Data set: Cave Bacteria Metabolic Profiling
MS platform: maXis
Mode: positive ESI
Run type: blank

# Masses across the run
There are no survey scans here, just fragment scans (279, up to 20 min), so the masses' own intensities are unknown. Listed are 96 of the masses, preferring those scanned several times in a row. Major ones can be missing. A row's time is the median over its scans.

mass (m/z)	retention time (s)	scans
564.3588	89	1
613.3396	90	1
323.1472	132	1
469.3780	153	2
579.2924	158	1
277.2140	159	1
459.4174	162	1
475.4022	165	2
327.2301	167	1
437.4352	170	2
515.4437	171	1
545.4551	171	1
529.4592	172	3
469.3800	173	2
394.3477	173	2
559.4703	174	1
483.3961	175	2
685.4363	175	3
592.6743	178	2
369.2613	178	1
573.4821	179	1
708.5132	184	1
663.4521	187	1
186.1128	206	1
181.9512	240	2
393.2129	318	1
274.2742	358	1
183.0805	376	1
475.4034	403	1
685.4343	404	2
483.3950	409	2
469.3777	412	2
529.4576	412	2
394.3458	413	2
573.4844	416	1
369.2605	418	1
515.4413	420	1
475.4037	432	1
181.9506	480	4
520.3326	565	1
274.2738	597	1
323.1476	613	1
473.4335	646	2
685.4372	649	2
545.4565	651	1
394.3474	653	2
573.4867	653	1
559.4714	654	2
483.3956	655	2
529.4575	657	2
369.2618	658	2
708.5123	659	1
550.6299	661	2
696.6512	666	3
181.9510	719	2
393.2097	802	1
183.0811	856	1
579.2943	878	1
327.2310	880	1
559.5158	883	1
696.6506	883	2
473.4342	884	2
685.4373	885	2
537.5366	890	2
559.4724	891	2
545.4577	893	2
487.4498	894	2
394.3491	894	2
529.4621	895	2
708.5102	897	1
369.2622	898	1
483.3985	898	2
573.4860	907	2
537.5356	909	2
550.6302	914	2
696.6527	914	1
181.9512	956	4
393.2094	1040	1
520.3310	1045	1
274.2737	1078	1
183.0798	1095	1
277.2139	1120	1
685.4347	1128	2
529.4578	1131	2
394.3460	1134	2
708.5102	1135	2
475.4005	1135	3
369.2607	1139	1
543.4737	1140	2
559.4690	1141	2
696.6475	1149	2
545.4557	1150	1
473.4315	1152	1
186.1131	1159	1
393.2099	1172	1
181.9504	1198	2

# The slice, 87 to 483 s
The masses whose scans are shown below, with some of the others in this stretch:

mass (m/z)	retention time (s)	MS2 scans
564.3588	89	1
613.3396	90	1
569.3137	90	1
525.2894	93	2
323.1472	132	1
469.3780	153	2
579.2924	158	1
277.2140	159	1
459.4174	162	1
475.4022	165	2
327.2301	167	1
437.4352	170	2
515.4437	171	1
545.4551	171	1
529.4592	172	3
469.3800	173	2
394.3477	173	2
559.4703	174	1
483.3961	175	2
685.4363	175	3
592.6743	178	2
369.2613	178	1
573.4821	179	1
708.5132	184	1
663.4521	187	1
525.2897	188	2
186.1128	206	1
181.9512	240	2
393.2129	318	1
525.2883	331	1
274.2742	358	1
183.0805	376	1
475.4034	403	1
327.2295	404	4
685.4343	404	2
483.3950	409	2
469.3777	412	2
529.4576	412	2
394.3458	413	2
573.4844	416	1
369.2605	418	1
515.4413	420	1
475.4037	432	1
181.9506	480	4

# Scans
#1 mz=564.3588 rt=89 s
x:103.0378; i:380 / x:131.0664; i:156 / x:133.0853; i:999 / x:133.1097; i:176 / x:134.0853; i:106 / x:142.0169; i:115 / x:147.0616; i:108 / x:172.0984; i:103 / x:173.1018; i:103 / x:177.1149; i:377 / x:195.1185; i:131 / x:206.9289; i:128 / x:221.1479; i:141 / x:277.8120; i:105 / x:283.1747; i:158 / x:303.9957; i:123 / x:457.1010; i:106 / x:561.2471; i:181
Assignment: Ion formula probably C24H54NO13+. Estimated probability 0.75.
Peaks: 283.1747 C12H27O7+ | 195.1185 C15H15+ | 172.0984 C8H14NO3+ | 133.0853 C6H13O3+ | 103.0378 C4H7O3+

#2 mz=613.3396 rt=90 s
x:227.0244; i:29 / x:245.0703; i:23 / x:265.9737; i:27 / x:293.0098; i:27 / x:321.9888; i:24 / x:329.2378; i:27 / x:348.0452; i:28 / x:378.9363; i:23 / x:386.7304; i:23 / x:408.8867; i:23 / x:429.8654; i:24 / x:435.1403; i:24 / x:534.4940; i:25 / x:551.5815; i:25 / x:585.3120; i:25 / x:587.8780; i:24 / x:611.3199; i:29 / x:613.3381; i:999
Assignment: Ion formula probably C26H54NaO14+. Another ion of the same compound would help confirm this.

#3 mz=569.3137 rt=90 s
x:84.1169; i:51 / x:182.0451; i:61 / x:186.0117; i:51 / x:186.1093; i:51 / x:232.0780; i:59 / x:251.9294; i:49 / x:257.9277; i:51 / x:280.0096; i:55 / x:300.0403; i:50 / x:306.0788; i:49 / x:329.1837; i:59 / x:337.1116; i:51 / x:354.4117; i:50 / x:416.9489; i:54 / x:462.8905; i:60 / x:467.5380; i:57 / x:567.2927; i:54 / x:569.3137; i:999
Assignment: Ion formula probably C24H50NaO13+. Another ion of the same compound would help confirm this.

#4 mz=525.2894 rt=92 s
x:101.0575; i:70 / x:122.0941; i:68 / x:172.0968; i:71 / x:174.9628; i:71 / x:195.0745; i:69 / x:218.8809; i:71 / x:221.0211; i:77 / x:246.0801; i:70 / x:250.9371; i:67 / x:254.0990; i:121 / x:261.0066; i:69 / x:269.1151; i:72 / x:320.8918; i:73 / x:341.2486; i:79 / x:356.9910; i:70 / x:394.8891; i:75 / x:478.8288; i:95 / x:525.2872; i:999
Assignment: Ion formula probably C22H46NaO12+. Another ion of the same compound would help confirm this.

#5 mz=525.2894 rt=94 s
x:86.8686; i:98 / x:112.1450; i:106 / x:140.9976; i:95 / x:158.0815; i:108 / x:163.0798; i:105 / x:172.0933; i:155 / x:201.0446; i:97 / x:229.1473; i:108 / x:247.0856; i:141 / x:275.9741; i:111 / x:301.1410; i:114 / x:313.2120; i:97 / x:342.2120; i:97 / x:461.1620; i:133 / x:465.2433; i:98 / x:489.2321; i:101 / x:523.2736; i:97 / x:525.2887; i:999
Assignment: Ion formula probably C22H46NaO12+. Another ion of the same compound would help confirm this.

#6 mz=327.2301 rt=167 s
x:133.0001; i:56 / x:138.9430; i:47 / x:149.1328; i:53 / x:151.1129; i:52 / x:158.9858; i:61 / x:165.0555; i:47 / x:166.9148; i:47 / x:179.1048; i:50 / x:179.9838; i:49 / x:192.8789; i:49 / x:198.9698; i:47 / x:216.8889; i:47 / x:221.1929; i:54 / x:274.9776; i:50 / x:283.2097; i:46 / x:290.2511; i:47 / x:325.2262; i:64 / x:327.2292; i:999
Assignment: Ion formula probably C20H32NaO2+. Another ion of the same compound would help confirm this.

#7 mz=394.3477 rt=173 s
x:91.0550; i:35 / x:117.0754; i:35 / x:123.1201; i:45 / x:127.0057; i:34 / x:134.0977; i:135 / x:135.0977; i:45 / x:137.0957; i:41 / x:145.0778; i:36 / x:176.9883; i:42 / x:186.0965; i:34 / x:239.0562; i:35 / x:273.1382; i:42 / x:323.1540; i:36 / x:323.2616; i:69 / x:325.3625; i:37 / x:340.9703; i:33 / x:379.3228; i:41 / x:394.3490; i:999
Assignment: Ion formula probably C28H44N+. This scan alone may not settle the call.

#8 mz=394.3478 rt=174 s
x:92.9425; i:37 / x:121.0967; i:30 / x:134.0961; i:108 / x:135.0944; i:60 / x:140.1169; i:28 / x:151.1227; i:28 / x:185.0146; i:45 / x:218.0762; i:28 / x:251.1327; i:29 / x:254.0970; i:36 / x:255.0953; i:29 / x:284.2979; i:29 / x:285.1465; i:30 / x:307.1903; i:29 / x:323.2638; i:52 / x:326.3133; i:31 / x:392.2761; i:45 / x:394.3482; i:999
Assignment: Ion formula probably C28H44N+. This scan alone may not settle the call.

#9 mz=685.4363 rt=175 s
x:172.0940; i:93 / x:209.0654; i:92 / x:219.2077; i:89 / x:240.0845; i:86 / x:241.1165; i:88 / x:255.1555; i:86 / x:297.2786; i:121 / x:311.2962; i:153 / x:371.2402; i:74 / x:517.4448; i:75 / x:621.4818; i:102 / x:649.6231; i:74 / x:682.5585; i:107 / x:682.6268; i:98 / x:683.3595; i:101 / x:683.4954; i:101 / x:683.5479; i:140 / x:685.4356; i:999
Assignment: Ion formula probably C42H63NaO4P+. Another ion of the same compound would help confirm this.

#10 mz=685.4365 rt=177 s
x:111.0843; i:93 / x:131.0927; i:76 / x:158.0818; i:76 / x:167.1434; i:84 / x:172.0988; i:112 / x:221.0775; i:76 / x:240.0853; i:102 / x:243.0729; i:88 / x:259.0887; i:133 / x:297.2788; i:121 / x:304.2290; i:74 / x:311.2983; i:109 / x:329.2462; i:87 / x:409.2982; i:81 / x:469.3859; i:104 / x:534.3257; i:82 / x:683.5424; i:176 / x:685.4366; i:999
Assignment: Ion formula probably C42H63NaO4P+. Another ion of the same compound would help confirm this.

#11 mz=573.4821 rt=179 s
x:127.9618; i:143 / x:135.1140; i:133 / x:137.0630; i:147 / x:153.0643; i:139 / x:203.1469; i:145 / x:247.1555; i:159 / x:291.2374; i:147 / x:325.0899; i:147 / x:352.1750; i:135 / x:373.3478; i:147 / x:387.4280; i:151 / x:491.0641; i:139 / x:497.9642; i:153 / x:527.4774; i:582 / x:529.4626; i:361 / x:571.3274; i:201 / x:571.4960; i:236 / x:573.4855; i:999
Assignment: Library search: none. No confident formula. Losses from the precursor: CH2O2 to 527.4774.

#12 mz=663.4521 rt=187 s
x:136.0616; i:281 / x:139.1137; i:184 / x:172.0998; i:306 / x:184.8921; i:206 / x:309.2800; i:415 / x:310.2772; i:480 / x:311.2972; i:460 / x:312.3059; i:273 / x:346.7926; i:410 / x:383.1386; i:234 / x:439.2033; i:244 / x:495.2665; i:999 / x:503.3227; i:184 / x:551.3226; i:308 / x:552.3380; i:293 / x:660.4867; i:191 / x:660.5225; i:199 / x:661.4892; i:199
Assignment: Ion formula probably C42H64O4P+. This scan alone may not settle the call.

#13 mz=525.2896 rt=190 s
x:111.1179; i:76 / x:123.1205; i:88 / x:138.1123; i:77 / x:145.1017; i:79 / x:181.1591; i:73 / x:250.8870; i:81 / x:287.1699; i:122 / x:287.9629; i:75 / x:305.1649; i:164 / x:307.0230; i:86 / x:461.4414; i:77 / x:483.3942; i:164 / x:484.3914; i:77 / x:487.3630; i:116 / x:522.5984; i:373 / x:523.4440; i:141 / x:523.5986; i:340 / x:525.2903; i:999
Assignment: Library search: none. No confident formula. Small ions: 111.1179 C8H15+.

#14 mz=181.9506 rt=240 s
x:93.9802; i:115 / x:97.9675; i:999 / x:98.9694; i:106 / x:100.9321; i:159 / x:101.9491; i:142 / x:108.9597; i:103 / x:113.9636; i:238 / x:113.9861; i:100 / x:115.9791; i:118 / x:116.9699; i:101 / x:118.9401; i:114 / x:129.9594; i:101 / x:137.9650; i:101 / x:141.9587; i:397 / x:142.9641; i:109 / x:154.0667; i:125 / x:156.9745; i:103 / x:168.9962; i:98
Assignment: Likely inorganic or metal-containing ion. This scan alone may not settle the call. Estimated probability 0.78.

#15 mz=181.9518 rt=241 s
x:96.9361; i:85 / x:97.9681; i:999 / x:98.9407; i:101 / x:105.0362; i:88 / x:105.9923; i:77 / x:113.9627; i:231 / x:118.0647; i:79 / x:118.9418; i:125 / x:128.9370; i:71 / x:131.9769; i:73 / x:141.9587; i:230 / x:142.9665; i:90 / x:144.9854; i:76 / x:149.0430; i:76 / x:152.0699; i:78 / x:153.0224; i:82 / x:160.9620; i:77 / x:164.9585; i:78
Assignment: Likely inorganic or metal-containing ion. This scan alone may not settle the call. Estimated probability 0.78.

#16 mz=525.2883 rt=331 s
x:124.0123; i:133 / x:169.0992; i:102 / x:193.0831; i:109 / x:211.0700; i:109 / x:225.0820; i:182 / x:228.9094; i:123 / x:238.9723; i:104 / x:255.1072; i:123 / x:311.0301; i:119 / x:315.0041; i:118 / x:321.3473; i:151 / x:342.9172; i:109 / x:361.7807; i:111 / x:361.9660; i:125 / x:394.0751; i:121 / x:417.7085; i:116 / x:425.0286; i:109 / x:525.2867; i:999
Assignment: Ion formula probably C22H46NaO12+. Another ion of the same compound would help confirm this.

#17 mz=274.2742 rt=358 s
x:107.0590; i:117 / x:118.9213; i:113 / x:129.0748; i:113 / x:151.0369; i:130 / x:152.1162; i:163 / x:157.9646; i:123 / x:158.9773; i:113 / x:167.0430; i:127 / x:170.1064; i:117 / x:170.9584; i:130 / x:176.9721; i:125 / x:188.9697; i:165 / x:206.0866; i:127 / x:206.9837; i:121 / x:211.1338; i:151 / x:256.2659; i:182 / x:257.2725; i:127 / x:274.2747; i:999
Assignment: Ion formula probably C16H36NO2+. Some main peaks are unassigned, so the spectrum may be mixed.

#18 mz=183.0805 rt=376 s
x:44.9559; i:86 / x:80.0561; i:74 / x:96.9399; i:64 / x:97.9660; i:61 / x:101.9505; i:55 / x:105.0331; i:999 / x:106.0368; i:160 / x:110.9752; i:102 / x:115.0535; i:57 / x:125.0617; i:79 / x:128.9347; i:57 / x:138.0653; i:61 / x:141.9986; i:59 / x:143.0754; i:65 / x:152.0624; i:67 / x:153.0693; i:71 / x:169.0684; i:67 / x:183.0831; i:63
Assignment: Ion C13H11O+, likely [M+H]+ of C13H10O; structure open. Estimated probability 0.73.
Peaks: 153.0693 C12H9+ (loss of CH2O) | 115.0535 C9H7+ (loss of C4H4O) | 105.0331 C7H5O+ (loss of C6H6)

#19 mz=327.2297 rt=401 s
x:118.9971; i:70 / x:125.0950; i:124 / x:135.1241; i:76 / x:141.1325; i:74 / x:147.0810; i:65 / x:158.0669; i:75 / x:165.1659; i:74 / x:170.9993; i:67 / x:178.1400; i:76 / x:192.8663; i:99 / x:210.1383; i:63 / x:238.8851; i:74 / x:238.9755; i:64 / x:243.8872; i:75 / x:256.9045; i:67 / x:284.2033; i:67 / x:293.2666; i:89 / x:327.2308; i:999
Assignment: Ion formula probably C20H32NaO2+. Another ion of the same compound would help confirm this.

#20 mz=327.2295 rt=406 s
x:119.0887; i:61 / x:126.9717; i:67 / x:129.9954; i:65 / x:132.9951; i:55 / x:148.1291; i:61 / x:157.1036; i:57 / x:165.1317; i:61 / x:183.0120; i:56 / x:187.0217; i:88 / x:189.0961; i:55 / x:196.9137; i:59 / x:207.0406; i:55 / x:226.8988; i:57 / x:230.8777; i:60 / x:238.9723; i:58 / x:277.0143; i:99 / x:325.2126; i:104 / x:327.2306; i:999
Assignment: Ion formula probably C20H32NaO2+. Another ion of the same compound would help confirm this.

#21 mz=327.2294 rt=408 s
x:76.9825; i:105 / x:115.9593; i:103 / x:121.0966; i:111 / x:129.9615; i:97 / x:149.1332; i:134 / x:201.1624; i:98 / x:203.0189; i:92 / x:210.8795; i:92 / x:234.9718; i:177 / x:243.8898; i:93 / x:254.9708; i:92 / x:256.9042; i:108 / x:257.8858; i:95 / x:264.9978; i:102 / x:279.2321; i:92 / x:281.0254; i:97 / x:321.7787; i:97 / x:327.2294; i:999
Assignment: Ion formula probably C20H32NaO2+. Another ion of the same compound would help confirm this.

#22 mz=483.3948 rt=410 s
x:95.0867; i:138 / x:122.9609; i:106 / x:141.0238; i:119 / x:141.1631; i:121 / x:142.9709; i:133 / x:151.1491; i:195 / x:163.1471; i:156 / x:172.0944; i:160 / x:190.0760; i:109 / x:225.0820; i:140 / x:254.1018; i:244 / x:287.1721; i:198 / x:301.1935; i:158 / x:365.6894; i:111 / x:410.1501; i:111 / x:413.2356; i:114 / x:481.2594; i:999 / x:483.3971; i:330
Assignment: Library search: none. No confident formula. Small ions: 151.1491 C11H19+, 141.1631 C10H21+, 95.0867 C7H11+.

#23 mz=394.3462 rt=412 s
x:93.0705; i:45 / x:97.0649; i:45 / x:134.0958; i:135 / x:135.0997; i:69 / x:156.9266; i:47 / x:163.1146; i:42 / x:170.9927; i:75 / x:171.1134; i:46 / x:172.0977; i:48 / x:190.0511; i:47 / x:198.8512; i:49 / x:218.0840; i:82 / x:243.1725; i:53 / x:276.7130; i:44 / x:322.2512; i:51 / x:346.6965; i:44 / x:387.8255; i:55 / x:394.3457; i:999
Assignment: Ion formula probably C28H44N+. This scan alone may not settle the call.

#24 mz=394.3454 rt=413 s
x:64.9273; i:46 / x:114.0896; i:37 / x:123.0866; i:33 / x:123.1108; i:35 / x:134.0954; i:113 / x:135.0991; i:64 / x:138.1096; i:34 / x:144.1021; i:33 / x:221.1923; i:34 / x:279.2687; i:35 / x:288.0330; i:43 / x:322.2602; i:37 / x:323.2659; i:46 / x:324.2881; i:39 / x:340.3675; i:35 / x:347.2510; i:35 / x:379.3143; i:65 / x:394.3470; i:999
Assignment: Ion formula probably C28H44N+. This scan alone may not settle the call.

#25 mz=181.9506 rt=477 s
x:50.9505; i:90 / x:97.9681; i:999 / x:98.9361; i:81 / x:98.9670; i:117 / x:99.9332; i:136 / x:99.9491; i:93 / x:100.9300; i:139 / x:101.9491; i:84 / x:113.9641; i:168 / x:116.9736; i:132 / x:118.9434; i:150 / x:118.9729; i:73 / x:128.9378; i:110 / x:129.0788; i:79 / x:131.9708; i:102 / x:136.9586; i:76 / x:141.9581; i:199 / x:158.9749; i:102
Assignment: Likely inorganic or metal-containing ion. This scan alone may not settle the call. Estimated probability 0.78.

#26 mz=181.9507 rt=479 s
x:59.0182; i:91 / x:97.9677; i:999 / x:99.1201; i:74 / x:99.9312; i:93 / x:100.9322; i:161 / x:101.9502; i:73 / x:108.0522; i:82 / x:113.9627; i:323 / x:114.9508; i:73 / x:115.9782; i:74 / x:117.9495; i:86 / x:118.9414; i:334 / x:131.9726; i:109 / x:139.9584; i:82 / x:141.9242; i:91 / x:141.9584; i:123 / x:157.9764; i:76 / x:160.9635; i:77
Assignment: Likely inorganic or metal-containing ion. This scan alone may not settle the call. Estimated probability 0.78.

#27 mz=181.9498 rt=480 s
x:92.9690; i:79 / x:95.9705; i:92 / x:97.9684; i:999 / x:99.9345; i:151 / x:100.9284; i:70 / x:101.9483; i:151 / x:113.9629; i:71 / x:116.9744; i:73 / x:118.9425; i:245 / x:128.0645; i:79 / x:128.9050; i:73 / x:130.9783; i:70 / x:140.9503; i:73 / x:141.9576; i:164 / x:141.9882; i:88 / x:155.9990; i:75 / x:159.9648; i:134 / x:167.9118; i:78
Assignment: Likely inorganic or metal-containing ion. This scan alone may not settle the call. Estimated probability 0.77.

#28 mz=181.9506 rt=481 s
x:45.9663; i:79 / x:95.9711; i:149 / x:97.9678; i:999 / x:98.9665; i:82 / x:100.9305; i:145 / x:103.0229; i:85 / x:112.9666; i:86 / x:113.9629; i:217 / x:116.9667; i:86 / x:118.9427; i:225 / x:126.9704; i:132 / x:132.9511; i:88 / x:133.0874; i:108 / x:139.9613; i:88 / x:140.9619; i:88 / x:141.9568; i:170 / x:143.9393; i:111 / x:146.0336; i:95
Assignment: Likely inorganic or metal-containing ion. This scan alone may not settle the call. Estimated probability 0.78.

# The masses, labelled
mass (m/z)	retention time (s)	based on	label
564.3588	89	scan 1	tentatively C24H54NO13+
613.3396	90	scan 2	tentatively C26H54NaO14+
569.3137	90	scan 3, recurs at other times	tentatively C24H50NaO13+ (perhaps background, or a peak's tail)
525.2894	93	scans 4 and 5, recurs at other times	tentatively C22H46NaO12+ (perhaps background, or a peak's tail)
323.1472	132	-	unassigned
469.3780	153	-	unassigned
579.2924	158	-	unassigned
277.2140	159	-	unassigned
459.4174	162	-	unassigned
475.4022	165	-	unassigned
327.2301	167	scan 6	tentatively C20H32NaO2+
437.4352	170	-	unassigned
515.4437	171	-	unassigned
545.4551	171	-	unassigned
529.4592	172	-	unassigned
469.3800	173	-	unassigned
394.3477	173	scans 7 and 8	tentatively C28H44N+
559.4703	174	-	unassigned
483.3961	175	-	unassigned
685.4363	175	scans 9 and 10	tentatively C42H63NaO4P+
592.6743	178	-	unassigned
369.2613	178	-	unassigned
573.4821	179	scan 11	unassigned
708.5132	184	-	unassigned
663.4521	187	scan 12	tentatively C42H64O4P+
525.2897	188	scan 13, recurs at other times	unassigned (perhaps background, or a peak's tail)
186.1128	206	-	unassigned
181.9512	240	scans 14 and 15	probably an inorganic or metal-containing ion
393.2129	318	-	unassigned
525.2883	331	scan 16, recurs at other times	tentatively C22H46NaO12+ (perhaps background, or a peak's tail)
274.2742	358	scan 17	tentatively C16H36NO2+ (the spectrum may be mixed)
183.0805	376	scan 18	probably C13H10O [M+H]+
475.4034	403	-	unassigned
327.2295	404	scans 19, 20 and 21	tentatively C20H32NaO2+
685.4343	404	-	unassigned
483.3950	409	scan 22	unassigned
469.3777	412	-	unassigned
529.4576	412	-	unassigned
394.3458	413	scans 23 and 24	tentatively C28H44N+
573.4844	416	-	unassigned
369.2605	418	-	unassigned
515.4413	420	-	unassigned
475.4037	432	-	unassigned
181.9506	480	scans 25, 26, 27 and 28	probably an inorganic or metal-containing ion